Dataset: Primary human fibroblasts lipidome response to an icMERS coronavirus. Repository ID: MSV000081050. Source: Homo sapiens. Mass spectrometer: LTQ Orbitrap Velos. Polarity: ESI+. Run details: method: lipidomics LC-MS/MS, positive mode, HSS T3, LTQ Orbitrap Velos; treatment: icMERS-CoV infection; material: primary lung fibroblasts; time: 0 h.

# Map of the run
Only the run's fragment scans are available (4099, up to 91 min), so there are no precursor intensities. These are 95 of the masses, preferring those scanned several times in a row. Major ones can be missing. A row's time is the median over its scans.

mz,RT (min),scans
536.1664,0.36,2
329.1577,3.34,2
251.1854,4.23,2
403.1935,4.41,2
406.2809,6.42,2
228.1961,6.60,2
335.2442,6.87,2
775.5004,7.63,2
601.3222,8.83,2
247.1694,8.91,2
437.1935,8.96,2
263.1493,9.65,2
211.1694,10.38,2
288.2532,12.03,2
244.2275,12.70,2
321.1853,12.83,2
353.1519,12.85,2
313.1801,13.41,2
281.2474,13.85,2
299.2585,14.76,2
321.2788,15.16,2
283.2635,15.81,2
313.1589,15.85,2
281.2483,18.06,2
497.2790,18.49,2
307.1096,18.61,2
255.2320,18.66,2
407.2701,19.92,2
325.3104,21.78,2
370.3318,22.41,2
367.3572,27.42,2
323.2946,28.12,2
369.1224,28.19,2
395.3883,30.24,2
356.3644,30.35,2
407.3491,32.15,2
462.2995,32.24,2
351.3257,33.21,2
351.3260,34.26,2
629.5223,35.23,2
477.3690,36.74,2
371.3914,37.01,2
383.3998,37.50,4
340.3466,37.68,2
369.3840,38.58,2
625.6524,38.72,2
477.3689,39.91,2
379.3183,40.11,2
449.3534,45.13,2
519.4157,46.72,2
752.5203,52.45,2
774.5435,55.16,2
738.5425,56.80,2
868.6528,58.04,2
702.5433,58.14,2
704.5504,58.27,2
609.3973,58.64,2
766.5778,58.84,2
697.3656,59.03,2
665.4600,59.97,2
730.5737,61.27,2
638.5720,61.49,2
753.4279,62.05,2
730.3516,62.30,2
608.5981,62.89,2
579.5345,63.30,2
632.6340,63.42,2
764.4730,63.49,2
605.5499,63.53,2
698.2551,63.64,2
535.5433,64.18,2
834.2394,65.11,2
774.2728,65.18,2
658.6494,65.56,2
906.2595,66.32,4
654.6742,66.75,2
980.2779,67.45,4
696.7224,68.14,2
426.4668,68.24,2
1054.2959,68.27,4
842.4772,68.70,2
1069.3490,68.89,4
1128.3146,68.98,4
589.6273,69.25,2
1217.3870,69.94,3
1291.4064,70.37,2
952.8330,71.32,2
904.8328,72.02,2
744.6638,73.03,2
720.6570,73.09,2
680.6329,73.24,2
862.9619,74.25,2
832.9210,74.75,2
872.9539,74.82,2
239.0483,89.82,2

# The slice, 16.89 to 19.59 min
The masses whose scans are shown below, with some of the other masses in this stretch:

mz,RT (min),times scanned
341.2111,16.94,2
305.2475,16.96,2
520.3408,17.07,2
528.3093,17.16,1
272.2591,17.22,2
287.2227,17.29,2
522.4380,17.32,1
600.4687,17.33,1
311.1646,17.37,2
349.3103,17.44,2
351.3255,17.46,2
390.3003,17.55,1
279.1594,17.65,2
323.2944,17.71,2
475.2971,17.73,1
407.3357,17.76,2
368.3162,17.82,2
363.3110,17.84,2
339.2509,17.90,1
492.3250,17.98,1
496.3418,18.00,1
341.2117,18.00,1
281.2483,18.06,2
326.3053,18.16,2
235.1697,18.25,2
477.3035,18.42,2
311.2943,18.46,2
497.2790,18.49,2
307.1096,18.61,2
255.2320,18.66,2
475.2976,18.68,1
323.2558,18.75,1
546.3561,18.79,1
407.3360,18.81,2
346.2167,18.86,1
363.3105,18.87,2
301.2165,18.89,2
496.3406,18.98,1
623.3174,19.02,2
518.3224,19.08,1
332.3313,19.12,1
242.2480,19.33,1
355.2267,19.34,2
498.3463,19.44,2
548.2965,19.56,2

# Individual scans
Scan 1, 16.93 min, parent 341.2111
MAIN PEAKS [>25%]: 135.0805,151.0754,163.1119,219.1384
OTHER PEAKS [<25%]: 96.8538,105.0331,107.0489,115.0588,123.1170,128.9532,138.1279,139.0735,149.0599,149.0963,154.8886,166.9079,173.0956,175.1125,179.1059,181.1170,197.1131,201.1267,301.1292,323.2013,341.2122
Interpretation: Ion formula C22H29O3+; adduct and structure open. Estimated probability 1.00.
Fragment ions:
105.0331 = C7H5O+
107.0489 = C7H7O+
135.0805 = C9H11O+
149.0963 = C10H13O+
151.0754 = C9H11O2+
163.1119 = C11H15O+
175.1125 = C12H15O+
201.1267 = C14H17O+
219.1384 = C14H19O2+
341.2122 = C22H29O3+ (precursor)

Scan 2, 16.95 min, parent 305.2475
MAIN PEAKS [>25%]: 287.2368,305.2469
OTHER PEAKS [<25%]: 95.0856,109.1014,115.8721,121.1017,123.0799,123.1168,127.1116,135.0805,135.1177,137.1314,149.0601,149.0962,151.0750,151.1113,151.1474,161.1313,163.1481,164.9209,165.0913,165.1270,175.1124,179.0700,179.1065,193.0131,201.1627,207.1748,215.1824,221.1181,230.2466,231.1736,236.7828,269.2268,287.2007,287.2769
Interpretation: Ion formula C20H33O2+; adduct and structure open. Estimated probability 1.00.
Fragment ions:
95.0856 = C7H11+
109.1014 = C8H13+
121.1017 = C9H13+
123.0799 = C8H11O+
123.1168 = C9H15+
127.1116 = C8H15O+
135.0805 = C9H11O+
135.1177 = C10H15+
149.0601 = C9H9O2+
149.0962 = C10H13O+
151.0750 = C9H11O2+
151.1113 = C10H15O+
151.1474 = C11H19+
163.1481 = C12H19+
165.0913 = C10H13O2+
165.1270 = C11H17O+
175.1124 = C12H15O+
179.1065 = C11H15O2+
207.1748 = C14H23O+
231.1736 = C16H23O+
269.2268 = C20H29+
287.2368 = C20H31O+
305.2469 = C20H33O2+ (precursor)

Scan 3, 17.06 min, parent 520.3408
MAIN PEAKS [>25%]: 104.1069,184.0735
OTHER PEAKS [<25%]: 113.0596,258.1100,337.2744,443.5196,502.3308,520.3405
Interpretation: [M+H]+ of LPC 18:2, C26H50NO7P (rule-based lipid annotation).
Fragment ions:
104.1069 = C5H14NO+
184.0735 = C5H15NO4P+
502.3308 = C26H49NO6P+
520.3405 = C26H51NO7P+ (precursor)

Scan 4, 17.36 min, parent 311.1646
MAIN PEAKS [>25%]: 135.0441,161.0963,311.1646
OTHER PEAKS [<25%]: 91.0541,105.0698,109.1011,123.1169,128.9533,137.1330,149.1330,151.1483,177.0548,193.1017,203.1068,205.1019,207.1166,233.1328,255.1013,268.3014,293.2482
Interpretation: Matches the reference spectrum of Avobenzone. Formula C20H22O3, ion [M+H]+, structure C(=O)(CC(=O)c1ccc(OC)cc1)c1ccc(C(C)(C)C)cc1. Class: Phenylpropanoids and polyketides / Linear 1,3-diarylpropanoids.
Fragment ions:
109.1011 = C8H13+
123.1169 = C9H15+
135.0441 = C8H7O2+ methylenedioxybenzyl or methoxybenzoyl
137.1330 = C10H17+
149.1330 = C11H17+
161.0963 = C11H13O+ (*C(=O)c1ccc(C(C)(C)C)cc1)
177.0548 = C10H9O3+ (*C(=O)CC(=O)c1ccc(OC)cc1)
203.1068 = C13H15O2+ (*C(=O)CC(=O)c1ccc(C(C)(C)C)cc1)
255.1013 = C16H15O3+ (*c1ccc(C(=O)CC(=O)c2ccc(OC)cc2)cc1)
311.1646 = C20H23O3+ (precursor)

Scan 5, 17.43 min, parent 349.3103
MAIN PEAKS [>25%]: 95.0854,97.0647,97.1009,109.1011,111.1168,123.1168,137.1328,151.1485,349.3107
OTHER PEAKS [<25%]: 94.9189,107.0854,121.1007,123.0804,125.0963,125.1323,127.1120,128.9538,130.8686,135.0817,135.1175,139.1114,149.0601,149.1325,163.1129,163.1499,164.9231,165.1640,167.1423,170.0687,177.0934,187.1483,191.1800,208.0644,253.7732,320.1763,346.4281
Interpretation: Ion formula C23H41O2+; adduct and structure open. Estimated probability 0.97.
Fragment ions:
95.0854 = C7H11+
97.0647 = C6H9O+
97.1009 = C7H13+
107.0854 = C8H11+
109.1011 = C8H13+
111.1168 = C8H15+
121.1007 = C9H13+
123.0804 = C8H11O+
123.1168 = C9H15+
125.0963 = C8H13O+
125.1323 = C9H17+
127.1120 = C8H15O+
135.1175 = C10H15+
137.1328 = C10H17+
139.1114 = C9H15O+
149.1325 = C11H17+
151.1485 = C11H19+
165.1640 = C12H21+
167.1423 = C11H19O+
187.1483 = C14H19+
191.1800 = C14H23+
349.3107 = C23H41O2+ (precursor)

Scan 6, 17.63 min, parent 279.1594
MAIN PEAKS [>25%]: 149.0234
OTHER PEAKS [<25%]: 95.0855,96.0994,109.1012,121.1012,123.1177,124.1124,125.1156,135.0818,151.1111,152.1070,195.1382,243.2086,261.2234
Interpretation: Likely formula C16H22O4 ([M+H]+, ion C16H23O4+). Estimated probability 0.93. Likely class: Benzene and substituted derivatives.
Fragment ions:
95.0855 = C7H11+
109.1012 = C8H13+
121.1012 = C9H13+
123.1177 = C9H15+
149.0234 = C8H5O3+
151.1111 = C10H15O+
195.1382 = C12H19O2+

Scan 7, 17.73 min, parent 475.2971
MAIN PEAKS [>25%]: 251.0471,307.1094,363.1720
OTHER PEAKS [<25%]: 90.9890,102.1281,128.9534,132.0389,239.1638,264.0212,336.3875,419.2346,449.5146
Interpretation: Likely formula C28H43O4P ([M+H]+, ion C28H44O4P+). Estimated probability 0.98. Likely class: Organic phosphoric acids and derivatives.
Ranked candidates for C28H43O4P [M+H]+:
bis(2,4-ditert-butylphenyl) hydrogen phosphate, CC(C)(C)c1ccc(OP(=O)(O)Oc2ccc(C(C)(C)C)cc2C(C)(C)C)c(C(C)(C)C)c1 35%
none of these 65%
Fragment ions:
251.0471 = C12H12O4P+
307.1094 = C16H20O4P+
363.1720 = C20H28O4P+
419.2346 = C24H36O4P+

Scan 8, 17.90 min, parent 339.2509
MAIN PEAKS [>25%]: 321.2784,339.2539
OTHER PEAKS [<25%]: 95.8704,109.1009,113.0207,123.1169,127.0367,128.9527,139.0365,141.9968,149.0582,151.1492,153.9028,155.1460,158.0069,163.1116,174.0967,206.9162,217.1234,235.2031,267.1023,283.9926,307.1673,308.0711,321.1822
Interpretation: Low-mass fragments fit 123.1169 C9H15+, 109.1009 C8H13+.

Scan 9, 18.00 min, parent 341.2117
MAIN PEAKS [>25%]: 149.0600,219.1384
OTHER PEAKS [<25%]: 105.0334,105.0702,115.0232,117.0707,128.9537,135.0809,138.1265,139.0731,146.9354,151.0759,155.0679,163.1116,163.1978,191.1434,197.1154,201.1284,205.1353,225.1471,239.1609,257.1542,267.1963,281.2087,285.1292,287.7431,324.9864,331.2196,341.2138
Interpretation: Likely formula C22H28O3 ([M+H]+, ion C22H29O3+). Estimated probability 0.98.
Fragment ions:
105.0334 = C7H5O+
135.0809 = C9H11O+
149.0600 = C9H9O2+
151.0759 = C9H11O2+
219.1384 = C14H19O2+
341.2138 = C22H29O3+ (precursor)

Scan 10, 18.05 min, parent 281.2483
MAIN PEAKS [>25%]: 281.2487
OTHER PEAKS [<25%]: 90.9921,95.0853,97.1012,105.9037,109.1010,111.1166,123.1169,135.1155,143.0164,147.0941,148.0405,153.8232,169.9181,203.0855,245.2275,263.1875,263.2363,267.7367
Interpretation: Ion formula C18H33O2+; adduct and structure open. Estimated probability 0.97.
Fragment ions:
95.0853 = C7H11+
97.1012 = C7H13+
109.1010 = C8H13+
111.1166 = C8H15+
123.1169 = C9H15+
245.2275 = C18H29+
263.2363 = C18H31O+
281.2487 = C18H33O2+ (precursor)

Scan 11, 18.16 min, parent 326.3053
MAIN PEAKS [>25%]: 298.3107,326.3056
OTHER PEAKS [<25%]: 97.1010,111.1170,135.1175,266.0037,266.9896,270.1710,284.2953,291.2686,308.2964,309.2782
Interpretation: Ion formula C20H40NO2+; adduct and structure open. Estimated probability 1.00.
Fragment ions:
284.2953 = C18H38NO+
291.2686 = C20H35O+
298.3107 = C19H40NO+
309.2782 = C20H37O2+
326.3056 = C20H40NO2+ (precursor)

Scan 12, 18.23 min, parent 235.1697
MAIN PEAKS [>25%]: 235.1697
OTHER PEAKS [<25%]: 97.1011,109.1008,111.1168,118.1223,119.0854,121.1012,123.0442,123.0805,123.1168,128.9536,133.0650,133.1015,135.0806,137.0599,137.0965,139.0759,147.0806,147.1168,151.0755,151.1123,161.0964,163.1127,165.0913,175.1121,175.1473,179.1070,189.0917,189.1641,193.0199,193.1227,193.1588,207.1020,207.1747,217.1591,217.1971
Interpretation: Ion formula C15H23O2+; adduct and structure open. Estimated probability 1.00.
Fragment ions:
97.1011 = C7H13+
111.1168 = C8H15+
119.0854 = C9H11+
123.0442 = C7H7O2+
133.0650 = C9H9O+
133.1015 = C10H13+
137.0599 = C8H9O2+
137.0965 = C9H13O+
139.0759 = C8H11O2+
147.0806 = C10H11O+
151.0755 = C9H11O2+
151.1123 = C10H15O+
161.0964 = C11H13O+
165.0913 = C10H13O2+
175.1121 = C12H15O+
175.1473 = C13H19+
179.1070 = C11H15O2+
189.1641 = C14H21+
193.1227 = C12H17O2+
193.1588 = C13H21O+
207.1747 = C14H23O+
217.1591 = C15H21O+
235.1697 = C15H23O2+ (precursor)

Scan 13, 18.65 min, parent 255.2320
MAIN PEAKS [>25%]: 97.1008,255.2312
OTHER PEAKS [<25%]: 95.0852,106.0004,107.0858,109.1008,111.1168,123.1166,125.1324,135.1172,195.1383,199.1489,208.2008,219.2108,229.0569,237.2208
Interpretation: Ion formula C16H31O2+; adduct and structure open. Estimated probability 1.00.
Fragment ions:
95.0852 = C7H11+
97.1008 = C7H13+
107.0858 = C8H11+
109.1008 = C8H13+
111.1168 = C8H15+
123.1166 = C9H15+
125.1324 = C9H17+
135.1172 = C10H15+
219.2108 = C16H27+
237.2208 = C16H29O+
255.2312 = C16H31O2+ (precursor)

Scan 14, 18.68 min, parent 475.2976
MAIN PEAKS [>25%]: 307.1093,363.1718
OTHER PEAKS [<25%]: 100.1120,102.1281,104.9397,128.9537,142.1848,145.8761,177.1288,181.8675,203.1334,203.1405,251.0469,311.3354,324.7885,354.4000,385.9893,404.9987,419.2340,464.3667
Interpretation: Ion formula probably C28H44O4P+. This spectrum alone may not be enough to confirm it. Estimated probability 0.66.
Ranked candidates for C28H43O4P [M+H]+:
bis(2,4-ditert-butylphenyl) hydrogen phosphate, CC(C)(C)c1ccc(OP(=O)(O)Oc2ccc(C(C)(C)C)cc2C(C)(C)C)c(C(C)(C)C)c1 22%
bis(3,5-ditert-butyl-4-hydroxyphenyl)phosphinic acid, CC(C)(C)c1cc(P(=O)(O)c2cc(C(C)(C)C)c(O)c(C(C)(C)C)c2)cc(C(C)(C)C)c1O 4%
CC(C)(C)c1cc(-c2cc(C(C)(C)C)cc(C(C)(C)C)c2OP(O)O)c(O)c(C(C)(C)C)c1 3%
bis(3,5-ditert-butylphenyl) hydrogen phosphate, CC(C)(C)c1cc(OP(=O)(O)Oc2cc(C(C)(C)C)cc(C(C)(C)C)c2)cc(C(C)(C)C)c1 3%
none of these 68%
Fragment ions:
251.0469 = C12H12O4P+
307.1093 = C16H20O4P+
363.1718 = C20H28O4P+
419.2340 = C24H36O4P+

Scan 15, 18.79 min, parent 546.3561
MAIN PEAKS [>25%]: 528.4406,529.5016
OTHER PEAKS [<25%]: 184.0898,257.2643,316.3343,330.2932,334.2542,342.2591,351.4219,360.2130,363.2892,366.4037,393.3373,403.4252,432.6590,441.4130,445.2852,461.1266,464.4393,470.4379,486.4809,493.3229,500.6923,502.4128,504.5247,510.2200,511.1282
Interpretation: Ion formula C28H53NO7P+; adduct and structure open. A better scan would help confirm this. Some main peaks are unassigned, so the spectrum may be mixed.

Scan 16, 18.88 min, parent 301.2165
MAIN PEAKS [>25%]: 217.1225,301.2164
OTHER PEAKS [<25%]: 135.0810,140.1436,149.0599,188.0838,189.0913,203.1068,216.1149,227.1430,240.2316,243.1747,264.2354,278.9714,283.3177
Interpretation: Ion formula C20H29O2+; adduct and structure open. Estimated probability 1.00.
Fragment ions:
189.0913 = C12H13O2+
217.1225 = C14H17O2+
301.2164 = C20H29O2+ (precursor)

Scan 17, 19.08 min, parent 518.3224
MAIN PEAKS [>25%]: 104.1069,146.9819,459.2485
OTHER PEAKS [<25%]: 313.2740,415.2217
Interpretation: LPC 16:0, C24H50NO7P, [M+Na]+ (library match). (lysophosphatidylcholine).
Fragment ions:
104.1069 = C5H14NO+
146.9819 = C2H5NaO4P+
313.2740 = C19H37O3+
415.2217 = C19H37NaO6P+
459.2485 = C21H41NaO7P+

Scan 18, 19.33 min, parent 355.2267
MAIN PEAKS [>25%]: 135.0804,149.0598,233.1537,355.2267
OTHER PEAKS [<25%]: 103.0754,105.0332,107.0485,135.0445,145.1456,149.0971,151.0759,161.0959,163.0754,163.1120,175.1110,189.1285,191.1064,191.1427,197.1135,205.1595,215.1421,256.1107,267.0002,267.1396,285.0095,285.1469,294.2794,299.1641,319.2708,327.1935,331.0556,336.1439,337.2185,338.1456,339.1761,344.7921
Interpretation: Ion formula C23H31O3+; adduct and structure open. Estimated probability 0.99.
Fragment ions:
135.0445 = C8H7O2+
135.0804 = C9H11O+
149.0598 = C9H9O2+
163.0754 = C10H11O2+
163.1120 = C11H15O+
191.1427 = C13H19O+
205.1595 = C14H21O+
215.1421 = C15H19O+
233.1537 = C15H21O2+
299.1641 = C19H23O3+
355.2267 = C23H31O3+ (precursor)

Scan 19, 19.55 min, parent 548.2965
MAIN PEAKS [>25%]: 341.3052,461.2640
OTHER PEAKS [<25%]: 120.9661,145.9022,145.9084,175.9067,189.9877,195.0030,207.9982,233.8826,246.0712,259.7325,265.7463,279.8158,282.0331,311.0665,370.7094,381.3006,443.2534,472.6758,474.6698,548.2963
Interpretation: Lipid LPS 18:0 (C24H48NO9P, [M+Na]+); chains and positions are not fixed. Estimated probability 0.92.
Fragment ions:
207.9982 = C3H8NNaO6P+
341.3052 = C21H41O3+
443.2534 = C21H41NaO6P+
548.2963 = C24H48NNaO9P+ (precursor)

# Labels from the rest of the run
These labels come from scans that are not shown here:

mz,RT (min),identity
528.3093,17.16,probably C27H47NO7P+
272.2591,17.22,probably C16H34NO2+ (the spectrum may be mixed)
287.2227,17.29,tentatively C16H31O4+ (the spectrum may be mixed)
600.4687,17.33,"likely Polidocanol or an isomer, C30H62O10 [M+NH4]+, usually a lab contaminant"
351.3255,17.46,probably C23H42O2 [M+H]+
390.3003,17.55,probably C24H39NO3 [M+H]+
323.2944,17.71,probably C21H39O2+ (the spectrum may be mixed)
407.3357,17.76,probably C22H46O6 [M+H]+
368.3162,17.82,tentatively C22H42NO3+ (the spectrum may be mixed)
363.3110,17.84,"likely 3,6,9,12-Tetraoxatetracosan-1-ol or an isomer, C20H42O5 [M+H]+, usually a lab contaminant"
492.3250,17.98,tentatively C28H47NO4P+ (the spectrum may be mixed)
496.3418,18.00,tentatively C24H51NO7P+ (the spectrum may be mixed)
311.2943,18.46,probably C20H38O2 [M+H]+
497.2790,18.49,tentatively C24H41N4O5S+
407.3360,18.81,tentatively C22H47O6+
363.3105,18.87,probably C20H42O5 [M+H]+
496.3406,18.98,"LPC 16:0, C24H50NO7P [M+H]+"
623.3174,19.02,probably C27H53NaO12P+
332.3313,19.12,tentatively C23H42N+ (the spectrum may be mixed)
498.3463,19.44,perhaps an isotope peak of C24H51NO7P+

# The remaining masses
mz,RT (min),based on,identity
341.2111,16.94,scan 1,C22H29O3+
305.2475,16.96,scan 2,C20H33O2+
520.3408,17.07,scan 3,"LPC 18:2, C26H50NO7P [M+H]+"
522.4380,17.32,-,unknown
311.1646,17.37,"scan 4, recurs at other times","putatively Avobenzone, C20H22O3 [M+H]+ (perhaps background, or a peak's tail)"
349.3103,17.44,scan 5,C23H41O2+
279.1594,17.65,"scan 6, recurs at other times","probably C16H22O4 [M+H]+ (perhaps background, or a peak's tail)"
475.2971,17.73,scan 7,probably C28H43O4P [M+H]+
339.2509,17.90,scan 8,unknown
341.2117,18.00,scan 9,probably C22H28O3 [M+H]+
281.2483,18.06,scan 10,C18H33O2+
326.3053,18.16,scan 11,C20H40NO2+
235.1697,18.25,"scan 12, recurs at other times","C15H23O2+ (perhaps background, or a peak's tail)"
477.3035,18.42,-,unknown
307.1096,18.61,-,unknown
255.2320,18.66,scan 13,C16H31O2+
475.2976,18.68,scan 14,tentatively C28H44O4P+
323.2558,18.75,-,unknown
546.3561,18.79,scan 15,probably C28H53NO7P+ (the spectrum may be mixed)
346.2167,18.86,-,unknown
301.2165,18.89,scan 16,C20H29O2+
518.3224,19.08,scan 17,"putatively LPC 16:0, C24H50NO7P [M+Na]+"
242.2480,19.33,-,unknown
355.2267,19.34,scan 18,C23H31O3+
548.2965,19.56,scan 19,"LPS 18:0, C24H48NO9P [M+Na]+"